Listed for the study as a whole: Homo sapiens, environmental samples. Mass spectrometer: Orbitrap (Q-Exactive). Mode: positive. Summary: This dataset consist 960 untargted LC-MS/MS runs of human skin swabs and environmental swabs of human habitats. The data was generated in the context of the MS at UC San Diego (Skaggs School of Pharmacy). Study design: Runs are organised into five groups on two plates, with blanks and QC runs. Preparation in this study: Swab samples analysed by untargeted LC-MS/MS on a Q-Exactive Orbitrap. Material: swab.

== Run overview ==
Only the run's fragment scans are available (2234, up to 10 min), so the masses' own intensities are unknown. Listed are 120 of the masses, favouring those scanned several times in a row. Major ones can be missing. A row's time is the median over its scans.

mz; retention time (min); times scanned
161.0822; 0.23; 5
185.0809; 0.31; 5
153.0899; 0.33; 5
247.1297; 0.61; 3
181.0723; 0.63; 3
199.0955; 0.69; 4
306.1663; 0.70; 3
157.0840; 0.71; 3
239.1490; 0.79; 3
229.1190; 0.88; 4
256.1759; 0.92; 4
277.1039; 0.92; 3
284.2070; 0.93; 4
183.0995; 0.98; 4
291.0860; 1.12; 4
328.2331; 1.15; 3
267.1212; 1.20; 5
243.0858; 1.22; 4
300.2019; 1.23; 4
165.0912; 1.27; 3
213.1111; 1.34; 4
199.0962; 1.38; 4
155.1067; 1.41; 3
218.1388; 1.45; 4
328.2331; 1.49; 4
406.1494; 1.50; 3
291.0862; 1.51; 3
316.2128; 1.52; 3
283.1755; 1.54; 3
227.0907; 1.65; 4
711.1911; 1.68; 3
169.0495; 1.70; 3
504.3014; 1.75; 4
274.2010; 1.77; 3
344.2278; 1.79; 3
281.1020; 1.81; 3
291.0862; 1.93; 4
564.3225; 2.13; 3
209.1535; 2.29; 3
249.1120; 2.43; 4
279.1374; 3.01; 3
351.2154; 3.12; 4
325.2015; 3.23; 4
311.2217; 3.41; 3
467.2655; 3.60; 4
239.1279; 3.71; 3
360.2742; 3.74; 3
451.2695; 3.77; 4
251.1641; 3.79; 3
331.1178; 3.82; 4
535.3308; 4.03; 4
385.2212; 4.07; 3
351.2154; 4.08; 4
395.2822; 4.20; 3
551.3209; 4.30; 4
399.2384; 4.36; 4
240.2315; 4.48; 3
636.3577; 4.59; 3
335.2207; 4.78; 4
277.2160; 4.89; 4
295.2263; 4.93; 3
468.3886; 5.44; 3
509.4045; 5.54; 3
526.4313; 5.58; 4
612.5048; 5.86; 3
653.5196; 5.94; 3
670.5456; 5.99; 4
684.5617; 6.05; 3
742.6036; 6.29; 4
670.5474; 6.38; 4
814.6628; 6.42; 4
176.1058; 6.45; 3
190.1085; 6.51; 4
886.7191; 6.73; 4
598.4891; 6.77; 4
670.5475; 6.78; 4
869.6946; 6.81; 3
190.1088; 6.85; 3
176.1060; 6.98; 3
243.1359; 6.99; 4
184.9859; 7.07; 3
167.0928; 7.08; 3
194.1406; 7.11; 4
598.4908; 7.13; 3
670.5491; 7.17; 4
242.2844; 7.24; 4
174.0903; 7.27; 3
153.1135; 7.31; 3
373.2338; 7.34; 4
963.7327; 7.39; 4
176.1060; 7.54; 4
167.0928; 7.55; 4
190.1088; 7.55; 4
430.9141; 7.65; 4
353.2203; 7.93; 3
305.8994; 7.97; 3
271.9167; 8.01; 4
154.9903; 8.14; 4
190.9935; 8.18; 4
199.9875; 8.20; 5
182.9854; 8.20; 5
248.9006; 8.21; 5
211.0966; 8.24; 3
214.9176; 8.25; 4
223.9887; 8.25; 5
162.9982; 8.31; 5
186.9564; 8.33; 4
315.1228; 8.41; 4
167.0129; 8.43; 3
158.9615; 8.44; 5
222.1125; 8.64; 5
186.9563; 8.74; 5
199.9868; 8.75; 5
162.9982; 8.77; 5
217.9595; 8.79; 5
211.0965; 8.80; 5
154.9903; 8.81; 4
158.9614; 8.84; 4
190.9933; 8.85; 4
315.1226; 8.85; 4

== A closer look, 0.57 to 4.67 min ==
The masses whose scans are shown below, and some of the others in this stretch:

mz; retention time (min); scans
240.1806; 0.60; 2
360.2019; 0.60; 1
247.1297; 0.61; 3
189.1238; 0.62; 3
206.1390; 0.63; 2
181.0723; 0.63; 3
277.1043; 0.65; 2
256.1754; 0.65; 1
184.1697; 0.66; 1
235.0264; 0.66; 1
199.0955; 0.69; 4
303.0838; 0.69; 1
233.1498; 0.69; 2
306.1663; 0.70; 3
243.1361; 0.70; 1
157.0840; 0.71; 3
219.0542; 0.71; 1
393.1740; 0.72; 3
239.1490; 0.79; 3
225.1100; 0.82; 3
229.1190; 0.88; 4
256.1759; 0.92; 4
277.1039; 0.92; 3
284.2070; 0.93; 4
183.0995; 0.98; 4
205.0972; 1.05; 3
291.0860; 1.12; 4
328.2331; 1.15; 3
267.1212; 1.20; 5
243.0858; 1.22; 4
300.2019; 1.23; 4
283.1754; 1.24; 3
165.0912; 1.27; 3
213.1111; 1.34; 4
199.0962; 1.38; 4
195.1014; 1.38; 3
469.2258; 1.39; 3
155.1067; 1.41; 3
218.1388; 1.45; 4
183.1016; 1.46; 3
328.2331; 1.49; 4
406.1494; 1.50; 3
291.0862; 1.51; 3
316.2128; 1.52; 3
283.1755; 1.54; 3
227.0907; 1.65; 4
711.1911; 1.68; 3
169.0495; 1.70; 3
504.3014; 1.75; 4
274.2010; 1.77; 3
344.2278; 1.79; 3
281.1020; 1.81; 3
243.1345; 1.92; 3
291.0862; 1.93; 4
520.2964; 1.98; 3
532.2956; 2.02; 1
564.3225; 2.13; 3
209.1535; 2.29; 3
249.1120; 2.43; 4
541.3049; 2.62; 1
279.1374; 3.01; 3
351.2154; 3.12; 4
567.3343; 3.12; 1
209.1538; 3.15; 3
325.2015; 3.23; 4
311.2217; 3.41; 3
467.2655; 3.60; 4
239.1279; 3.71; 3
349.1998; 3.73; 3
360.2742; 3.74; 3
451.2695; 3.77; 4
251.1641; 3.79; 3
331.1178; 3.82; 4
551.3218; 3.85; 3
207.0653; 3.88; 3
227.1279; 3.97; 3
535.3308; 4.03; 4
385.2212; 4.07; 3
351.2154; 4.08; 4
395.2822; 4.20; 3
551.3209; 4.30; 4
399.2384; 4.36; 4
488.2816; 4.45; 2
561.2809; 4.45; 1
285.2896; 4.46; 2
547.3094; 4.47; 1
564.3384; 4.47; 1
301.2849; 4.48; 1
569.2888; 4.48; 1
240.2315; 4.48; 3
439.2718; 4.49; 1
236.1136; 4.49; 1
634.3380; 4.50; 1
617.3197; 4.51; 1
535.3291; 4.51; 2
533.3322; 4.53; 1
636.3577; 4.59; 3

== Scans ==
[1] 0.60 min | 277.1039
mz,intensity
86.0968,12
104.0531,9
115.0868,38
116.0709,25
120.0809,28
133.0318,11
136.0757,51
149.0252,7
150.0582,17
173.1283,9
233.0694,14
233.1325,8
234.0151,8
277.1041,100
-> Fragments with one fitting formula: 116.0709 C5H10NO2+, 115.0868 C5H11N2O+, 86.0968 C5H12N+. Often a marker: 86.0968 (leucine or isoleucine immonium); isomers are possible. Candidate ion formulas, none certain: C11H21N2O2S2+ 0.48.

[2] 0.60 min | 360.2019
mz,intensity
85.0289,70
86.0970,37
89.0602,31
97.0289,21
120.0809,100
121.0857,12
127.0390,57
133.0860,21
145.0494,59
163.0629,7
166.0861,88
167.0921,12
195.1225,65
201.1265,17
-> Ion formula probably C17H30NO7+. This scan alone may not settle the call.

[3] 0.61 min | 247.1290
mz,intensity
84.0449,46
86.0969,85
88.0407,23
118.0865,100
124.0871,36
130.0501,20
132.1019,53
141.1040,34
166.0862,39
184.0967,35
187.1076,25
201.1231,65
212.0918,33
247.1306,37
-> Neutral losses: H2O + NH3 to 212.0918, CH2O2 to 201.1231, C2H4O2 to 187.1076, C5H7NO3 to 118.0865. Ion C10H19N2O5+, likely [M+H]+ of C10H18N2O5; structure open.

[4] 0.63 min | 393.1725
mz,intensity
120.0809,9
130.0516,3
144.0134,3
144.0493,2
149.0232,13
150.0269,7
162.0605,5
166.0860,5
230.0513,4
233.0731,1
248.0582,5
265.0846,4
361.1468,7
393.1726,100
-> Neutral losses: CH4O to 361.1468. Fragments with one fitting formula: 120.0809 C8H10N+. Often a marker: 120.0809 (phenylalanine immonium); isomers are possible.

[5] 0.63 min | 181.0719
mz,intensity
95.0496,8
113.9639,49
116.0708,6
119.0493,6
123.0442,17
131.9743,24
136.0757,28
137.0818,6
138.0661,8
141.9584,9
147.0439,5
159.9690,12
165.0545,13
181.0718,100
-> Neutral losses: HNCO to 138.0661. Ion formula probably C7H9N4O2+.

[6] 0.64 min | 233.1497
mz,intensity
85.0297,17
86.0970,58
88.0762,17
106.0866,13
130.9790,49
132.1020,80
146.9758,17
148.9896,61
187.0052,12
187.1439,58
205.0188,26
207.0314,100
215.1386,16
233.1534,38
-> Neutral losses: H2O to 215.1386, CH2O2 to 187.1439. Fragment formulas: 187.1439 C9H19N2O2+, 132.1020 C6H14NO2+. Ion C10H21N2O4+, likely [M+H]+ of C10H20N2O4; structure open.

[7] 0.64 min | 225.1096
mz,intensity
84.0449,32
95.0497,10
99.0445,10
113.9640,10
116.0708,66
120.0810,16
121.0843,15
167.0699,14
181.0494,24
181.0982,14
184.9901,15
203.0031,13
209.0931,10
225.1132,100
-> Fragments with one fitting formula: 120.0810 C8H10N+, 116.0708 C5H10NO2+, 99.0445 C5H7O2+. Often a marker: 120.0810 (phenylalanine immonium); isomers are possible.

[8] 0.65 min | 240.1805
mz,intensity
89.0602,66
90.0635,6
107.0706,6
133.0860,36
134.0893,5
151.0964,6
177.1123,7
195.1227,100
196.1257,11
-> Neutral losses: C2H7N to 195.1227. Likely 3,6,9,12-Tetraoxatetradecan-1-ol, CCOCCOCCOCCOCCO (C10H22O5, [M+NH4]+).
Ranked candidates for C10H22O5 [M+NH4]+: 3,6,9,12-Tetraoxatetradecan-1-ol, CCOCCOCCOCCOCCO 0.73; other 0.27

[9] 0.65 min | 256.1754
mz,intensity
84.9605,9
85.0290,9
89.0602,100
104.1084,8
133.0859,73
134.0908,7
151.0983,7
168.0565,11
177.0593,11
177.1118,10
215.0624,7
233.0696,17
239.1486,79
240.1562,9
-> Neutral losses: NH3 to 239.1486. Ion formula probably C10H26NO6+. This scan alone may not settle the call.
Ranked candidates for C10H22O6 [M+NH4]+: pentaethylene glycol, OCCOCCOCCOCCOCCO 0.14; other 0.86

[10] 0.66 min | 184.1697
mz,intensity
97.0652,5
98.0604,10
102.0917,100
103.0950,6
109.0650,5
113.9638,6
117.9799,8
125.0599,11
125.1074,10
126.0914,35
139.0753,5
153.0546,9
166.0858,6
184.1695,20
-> Ion C11H22NO+, likely [M+H]+ of C11H21NO; structure open.

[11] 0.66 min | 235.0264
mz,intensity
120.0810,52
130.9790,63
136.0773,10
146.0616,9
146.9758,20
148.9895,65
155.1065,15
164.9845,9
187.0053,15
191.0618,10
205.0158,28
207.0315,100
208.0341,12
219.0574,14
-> Probably not a sample metabolite as such: iron adduct ion, FeC7H15O5+.

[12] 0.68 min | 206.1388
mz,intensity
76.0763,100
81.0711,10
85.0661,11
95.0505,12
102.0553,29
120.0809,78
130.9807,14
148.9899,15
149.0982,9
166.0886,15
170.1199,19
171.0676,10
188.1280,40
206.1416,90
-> Neutral losses: H2O to 188.1280. Fragments with one fitting formula: 102.0553 C4H8NO2+, 76.0763 C3H10NO+. Candidate ion formulas, none certain: C9H20NO4+ 0.89. If right, neutral C9H19NO4, [M+H]+. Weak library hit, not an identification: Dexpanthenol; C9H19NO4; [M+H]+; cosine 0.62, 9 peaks.

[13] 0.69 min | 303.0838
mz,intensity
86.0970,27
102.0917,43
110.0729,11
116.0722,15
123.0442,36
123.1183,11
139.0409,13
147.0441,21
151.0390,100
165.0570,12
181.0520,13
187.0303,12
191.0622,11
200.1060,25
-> Fragments with one fitting formula: 123.0442 C7H7O2+, 102.0917 C5H12NO+, 86.0970 C5H12N+. Often a marker: 86.0970 (leucine or isoleucine immonium); isomers are possible.

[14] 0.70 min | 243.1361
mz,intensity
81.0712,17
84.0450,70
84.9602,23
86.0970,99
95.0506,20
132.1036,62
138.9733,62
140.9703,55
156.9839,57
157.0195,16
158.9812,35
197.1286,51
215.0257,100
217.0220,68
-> Fragments with one fitting formula: 86.0970 C5H12N+, 84.0450 C4H6NO+. Often a marker: 86.0970 (leucine or isoleucine immonium), 84.0450 (glutamate or glutamine fragment); isomers are possible.

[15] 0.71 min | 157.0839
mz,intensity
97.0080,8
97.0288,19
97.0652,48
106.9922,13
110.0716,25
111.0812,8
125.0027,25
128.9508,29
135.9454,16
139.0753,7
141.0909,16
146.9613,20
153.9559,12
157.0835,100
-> Ion formula probably C6H14NaO3+. The call may need more than this one scan.

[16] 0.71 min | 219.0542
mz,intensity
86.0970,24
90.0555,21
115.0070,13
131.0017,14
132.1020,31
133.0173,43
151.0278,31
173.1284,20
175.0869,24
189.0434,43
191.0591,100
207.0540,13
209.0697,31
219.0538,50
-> Probably not a sample metabolite as such: iron adduct ion, FeC5H15N4O2+. This scan alone may not settle the call.

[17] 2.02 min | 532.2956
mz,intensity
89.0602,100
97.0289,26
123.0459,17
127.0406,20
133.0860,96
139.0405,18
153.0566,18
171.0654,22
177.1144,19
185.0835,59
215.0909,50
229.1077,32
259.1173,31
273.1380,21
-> Ion formula probably C22H46NO13+. The call may need more than this one scan.

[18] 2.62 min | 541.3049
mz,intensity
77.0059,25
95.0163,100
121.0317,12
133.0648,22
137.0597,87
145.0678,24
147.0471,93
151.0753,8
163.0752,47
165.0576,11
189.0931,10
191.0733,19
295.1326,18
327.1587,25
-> Candidate ion formulas, none certain: C26H45N4O6S+ 0.18.

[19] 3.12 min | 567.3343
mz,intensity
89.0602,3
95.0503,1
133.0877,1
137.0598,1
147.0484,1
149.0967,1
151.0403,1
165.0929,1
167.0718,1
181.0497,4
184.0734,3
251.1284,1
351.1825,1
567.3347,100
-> Fragments with one fitting formula: 149.0967 C10H13O+, 89.0602 C4H9O2+. Often a marker: 89.0602 (polyethylene glycol unit); isomers are possible.

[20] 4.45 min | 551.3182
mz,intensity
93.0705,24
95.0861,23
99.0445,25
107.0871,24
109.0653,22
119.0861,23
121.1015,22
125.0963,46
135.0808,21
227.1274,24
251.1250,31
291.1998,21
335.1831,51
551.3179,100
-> Fragments with one fitting formula: 125.0963 C8H13O+, 119.0861 C9H11+, 99.0445 C5H7O2+, 95.0861 C7H11+, 93.0705 C7H9+.

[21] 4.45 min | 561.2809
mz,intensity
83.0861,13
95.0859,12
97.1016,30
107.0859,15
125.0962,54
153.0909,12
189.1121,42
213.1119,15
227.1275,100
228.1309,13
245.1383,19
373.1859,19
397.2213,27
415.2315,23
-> Fragments with one fitting formula: 125.0962 C8H13O+, 107.0859 C8H11+, 97.1016 C7H13+, 95.0859 C7H11+, 83.0861 C6H11+. Candidate ion formulas, none certain: C29H41N2O9+ 0.32; C27H46O10P+ 0.14.

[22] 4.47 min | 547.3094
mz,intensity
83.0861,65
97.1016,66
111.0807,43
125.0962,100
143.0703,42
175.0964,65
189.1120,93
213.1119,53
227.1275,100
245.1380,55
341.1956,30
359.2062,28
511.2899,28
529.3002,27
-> Neutral losses: H2O to 529.3002, 2 H2O to 511.2899. Ion formula probably C27H47O11+.

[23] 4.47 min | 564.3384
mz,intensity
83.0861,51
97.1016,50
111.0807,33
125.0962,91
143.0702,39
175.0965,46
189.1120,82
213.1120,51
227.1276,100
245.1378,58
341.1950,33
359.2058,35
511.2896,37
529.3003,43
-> Neutral losses: H2O + NH3 to 529.3003. Ion formula probably C27H50NO11+.

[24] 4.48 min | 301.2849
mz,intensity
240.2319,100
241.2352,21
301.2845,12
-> [M+H]+ of C17H36N2O2; probably lauramidopropyl dimethylamine oxide, CCCCCCCCCCCC(=O)NCCC[N+](C)(C)[O-] or a near isomer. Likely class: Fatty Acyls.

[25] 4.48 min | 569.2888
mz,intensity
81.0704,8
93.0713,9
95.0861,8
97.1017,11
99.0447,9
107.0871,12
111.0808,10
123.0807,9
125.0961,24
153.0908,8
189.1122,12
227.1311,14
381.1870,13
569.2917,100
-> Fragments with one fitting formula: 125.0961 C8H13O+, 123.0807 C8H11O+, 111.0808 C7H11O+, 99.0447 C5H7O2+, 97.1017 C7H13+.

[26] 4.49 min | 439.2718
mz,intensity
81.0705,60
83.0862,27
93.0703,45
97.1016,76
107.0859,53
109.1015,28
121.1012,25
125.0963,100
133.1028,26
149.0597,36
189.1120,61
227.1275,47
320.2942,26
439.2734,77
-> Fragments with one fitting formula: 125.0963 C8H13O+, 107.0859 C8H11+, 97.1016 C7H13+, 93.0703 C7H9+, 81.0705 C6H9+.

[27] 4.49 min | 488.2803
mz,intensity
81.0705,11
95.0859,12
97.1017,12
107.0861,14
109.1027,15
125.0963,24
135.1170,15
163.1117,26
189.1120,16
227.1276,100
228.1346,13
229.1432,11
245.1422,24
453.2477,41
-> Fragments with one fitting formula: 163.1117 C11H15O+, 135.1170 C10H15+, 125.0963 C8H13O+, 107.0861 C8H11+, 95.0859 C7H11+.

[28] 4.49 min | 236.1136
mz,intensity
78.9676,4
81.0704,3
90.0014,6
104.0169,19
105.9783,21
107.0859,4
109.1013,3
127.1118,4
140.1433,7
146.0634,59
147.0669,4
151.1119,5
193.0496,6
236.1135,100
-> Candidate ion formulas, none certain: C10H22NOS2+ 0.75. If right, neutral C10H21NOS2, [M+H]+. Under C10H22NOS2+: fragment formulas: 146.0634 C6H12NOS+, 105.9783 C2H4NS2+, 104.0169 C3H6NOS+.

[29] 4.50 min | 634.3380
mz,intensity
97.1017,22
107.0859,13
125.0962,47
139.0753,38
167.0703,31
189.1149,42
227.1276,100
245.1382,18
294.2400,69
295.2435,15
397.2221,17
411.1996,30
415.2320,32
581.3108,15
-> Fragments with one fitting formula: 125.0962 C8H13O+, 107.0859 C8H11+, 97.1017 C7H13+.

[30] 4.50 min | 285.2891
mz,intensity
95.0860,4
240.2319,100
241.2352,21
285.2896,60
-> Neutral losses: C2H7N to 240.2319. [M+H]+ of C17H36N2O; probably N-[3-(Dimethylamino)propyl]dodecanamide, CCCCCCCCCCCC(=O)NCCCN(C)C or a near isomer. Likely class: Fatty Acyls.

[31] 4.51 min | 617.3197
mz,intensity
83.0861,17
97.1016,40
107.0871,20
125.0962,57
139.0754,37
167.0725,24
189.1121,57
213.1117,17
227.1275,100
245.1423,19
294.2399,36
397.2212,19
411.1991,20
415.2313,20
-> Ion formula probably C30H49O13+.

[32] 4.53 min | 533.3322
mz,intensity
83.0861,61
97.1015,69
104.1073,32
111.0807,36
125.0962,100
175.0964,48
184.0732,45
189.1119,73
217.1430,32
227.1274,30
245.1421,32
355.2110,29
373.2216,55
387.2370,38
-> Fragments with one fitting formula: 125.0962 C8H13O+, 111.0807 C7H11O+, 104.1073 C5H14NO+, 97.1015 C7H13+, 83.0861 C6H11+. Often a marker: 104.1073 (choline); isomers are possible.

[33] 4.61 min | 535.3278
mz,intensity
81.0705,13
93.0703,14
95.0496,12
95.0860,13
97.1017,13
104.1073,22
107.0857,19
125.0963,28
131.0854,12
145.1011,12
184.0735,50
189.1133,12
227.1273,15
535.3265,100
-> Fragments with one fitting formula: 125.0963 C8H13O+, 107.0857 C8H11+, 104.1073 C5H14NO+, 95.0860 C7H11+, 93.0703 C7H9+. Often a marker: 104.1073 (choline); isomers are possible. Candidate ion formulas, none certain: C31H43N4O4+ 0.10.

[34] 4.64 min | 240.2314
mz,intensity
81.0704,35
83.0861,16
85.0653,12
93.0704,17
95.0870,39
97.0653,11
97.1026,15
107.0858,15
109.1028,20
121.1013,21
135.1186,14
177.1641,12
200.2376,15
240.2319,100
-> Assigned product ions: 121.1013 C9H13+, 81.0704 C6H9+. Composition C15H30NO+; not identified further.

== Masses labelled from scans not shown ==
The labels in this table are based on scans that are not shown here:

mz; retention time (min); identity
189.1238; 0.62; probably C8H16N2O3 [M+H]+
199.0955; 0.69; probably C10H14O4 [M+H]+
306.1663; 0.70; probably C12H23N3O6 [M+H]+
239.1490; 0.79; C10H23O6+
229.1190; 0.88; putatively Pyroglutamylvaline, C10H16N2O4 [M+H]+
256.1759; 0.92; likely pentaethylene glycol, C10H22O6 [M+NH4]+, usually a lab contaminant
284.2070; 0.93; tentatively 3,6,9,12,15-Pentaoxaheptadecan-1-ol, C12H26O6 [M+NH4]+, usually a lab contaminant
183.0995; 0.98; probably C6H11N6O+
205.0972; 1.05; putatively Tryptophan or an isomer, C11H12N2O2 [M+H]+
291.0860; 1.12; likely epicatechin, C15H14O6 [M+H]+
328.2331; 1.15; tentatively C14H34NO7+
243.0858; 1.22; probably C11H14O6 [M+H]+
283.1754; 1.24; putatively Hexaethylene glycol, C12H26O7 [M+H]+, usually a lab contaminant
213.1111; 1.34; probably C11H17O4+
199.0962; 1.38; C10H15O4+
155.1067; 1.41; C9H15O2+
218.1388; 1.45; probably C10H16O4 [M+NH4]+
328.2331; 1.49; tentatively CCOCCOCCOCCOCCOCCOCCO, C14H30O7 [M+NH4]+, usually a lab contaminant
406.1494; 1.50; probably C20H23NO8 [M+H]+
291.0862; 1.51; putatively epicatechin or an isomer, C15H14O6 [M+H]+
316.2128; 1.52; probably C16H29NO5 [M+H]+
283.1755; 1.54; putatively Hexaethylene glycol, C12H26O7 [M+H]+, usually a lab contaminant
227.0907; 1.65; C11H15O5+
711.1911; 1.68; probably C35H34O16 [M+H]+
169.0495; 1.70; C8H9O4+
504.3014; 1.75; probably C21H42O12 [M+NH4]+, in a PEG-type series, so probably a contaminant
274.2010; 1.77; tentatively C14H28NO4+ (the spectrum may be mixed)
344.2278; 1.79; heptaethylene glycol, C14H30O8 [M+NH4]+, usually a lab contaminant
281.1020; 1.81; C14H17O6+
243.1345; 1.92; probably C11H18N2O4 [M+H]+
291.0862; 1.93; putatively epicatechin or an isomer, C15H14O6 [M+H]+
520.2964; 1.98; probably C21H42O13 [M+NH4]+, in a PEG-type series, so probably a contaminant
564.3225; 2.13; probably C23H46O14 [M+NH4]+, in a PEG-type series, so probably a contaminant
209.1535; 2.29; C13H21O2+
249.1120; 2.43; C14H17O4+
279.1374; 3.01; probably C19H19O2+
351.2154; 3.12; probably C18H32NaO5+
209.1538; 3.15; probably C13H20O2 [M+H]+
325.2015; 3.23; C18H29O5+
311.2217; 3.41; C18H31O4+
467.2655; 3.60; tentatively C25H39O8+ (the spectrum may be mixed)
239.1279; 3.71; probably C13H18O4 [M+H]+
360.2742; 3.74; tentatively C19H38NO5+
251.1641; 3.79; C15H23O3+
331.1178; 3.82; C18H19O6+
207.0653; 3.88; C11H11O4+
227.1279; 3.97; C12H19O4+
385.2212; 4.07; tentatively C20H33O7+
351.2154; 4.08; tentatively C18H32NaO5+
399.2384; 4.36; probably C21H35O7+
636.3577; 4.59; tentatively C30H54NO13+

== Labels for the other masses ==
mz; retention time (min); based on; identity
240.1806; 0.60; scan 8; likely 3,6,9,12-Tetraoxatetradecan-1-ol, C10H22O5 [M+NH4]+, usually a lab contaminant
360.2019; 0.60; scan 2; tentatively C17H30NO7+
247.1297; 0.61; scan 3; probably C10H18N2O5 [M+H]+
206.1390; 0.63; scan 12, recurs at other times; unassigned (perhaps background, or a peak's tail)
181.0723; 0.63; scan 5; tentatively C7H9N4O2+
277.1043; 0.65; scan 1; unassigned
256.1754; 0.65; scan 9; tentatively C10H26NO6+
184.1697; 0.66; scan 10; probably C11H21NO [M+H]+
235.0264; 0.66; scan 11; probably an iron adduct ion
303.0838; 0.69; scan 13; unassigned
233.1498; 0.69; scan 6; probably C10H20N2O4 [M+H]+
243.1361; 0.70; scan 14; unassigned
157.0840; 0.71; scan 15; tentatively C6H14NaO3+
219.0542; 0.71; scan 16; probably an iron adduct ion
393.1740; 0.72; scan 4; unassigned
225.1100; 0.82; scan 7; unassigned
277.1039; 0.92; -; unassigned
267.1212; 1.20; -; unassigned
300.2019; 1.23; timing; probably [M+NH4]+ of the molecule that gives 283.1754 (putatively Hexaethylene glycol), usually a lab contaminant
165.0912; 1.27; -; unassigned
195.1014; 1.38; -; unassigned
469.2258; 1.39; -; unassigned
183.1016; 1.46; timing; probably [M+H-H2O]+ of the molecule that gives 218.1388 (C10H16O4)
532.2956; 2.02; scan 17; tentatively C22H46NO13+
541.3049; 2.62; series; probably a PEG-type polymer or detergent, one of a series 44.026 Da apart in neutral mass
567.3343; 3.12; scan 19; unassigned
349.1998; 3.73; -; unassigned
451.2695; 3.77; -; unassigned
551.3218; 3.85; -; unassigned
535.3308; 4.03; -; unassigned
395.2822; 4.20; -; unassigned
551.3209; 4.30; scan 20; unassigned
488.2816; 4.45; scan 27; unassigned
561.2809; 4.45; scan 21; unassigned
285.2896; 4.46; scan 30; likely N-[3-(Dimethylamino)propyl]dodecanamide or an isomer, C17H36N2O [M+H]+, usually a lab contaminant
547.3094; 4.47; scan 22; tentatively C27H47O11+
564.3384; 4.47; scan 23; tentatively C27H50NO11+
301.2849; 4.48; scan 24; likely lauramidopropyl dimethylamine oxide or an isomer, C17H36N2O2 [M+H]+, usually a lab contaminant
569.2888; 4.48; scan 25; unassigned
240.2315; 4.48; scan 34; probably C15H30NO+
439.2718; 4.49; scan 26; unassigned
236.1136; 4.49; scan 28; unassigned
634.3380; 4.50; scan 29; unassigned
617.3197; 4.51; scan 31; tentatively C30H49O13+
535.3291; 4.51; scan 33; unassigned
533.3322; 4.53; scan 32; unassigned

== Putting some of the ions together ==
- At 1.24 min, 2 masses probably come from one molecule, putatively Hexaethylene glycol (C12H26O7), usually a lab contaminant: 283.1754 [M+H]+ and 300.2019 [M+NH4]+.
- At 1.45 min, 2 masses probably come from one molecule, C10H16O4: 218.1388 [M+NH4]+ and 183.1016 [M+H-H2O]+.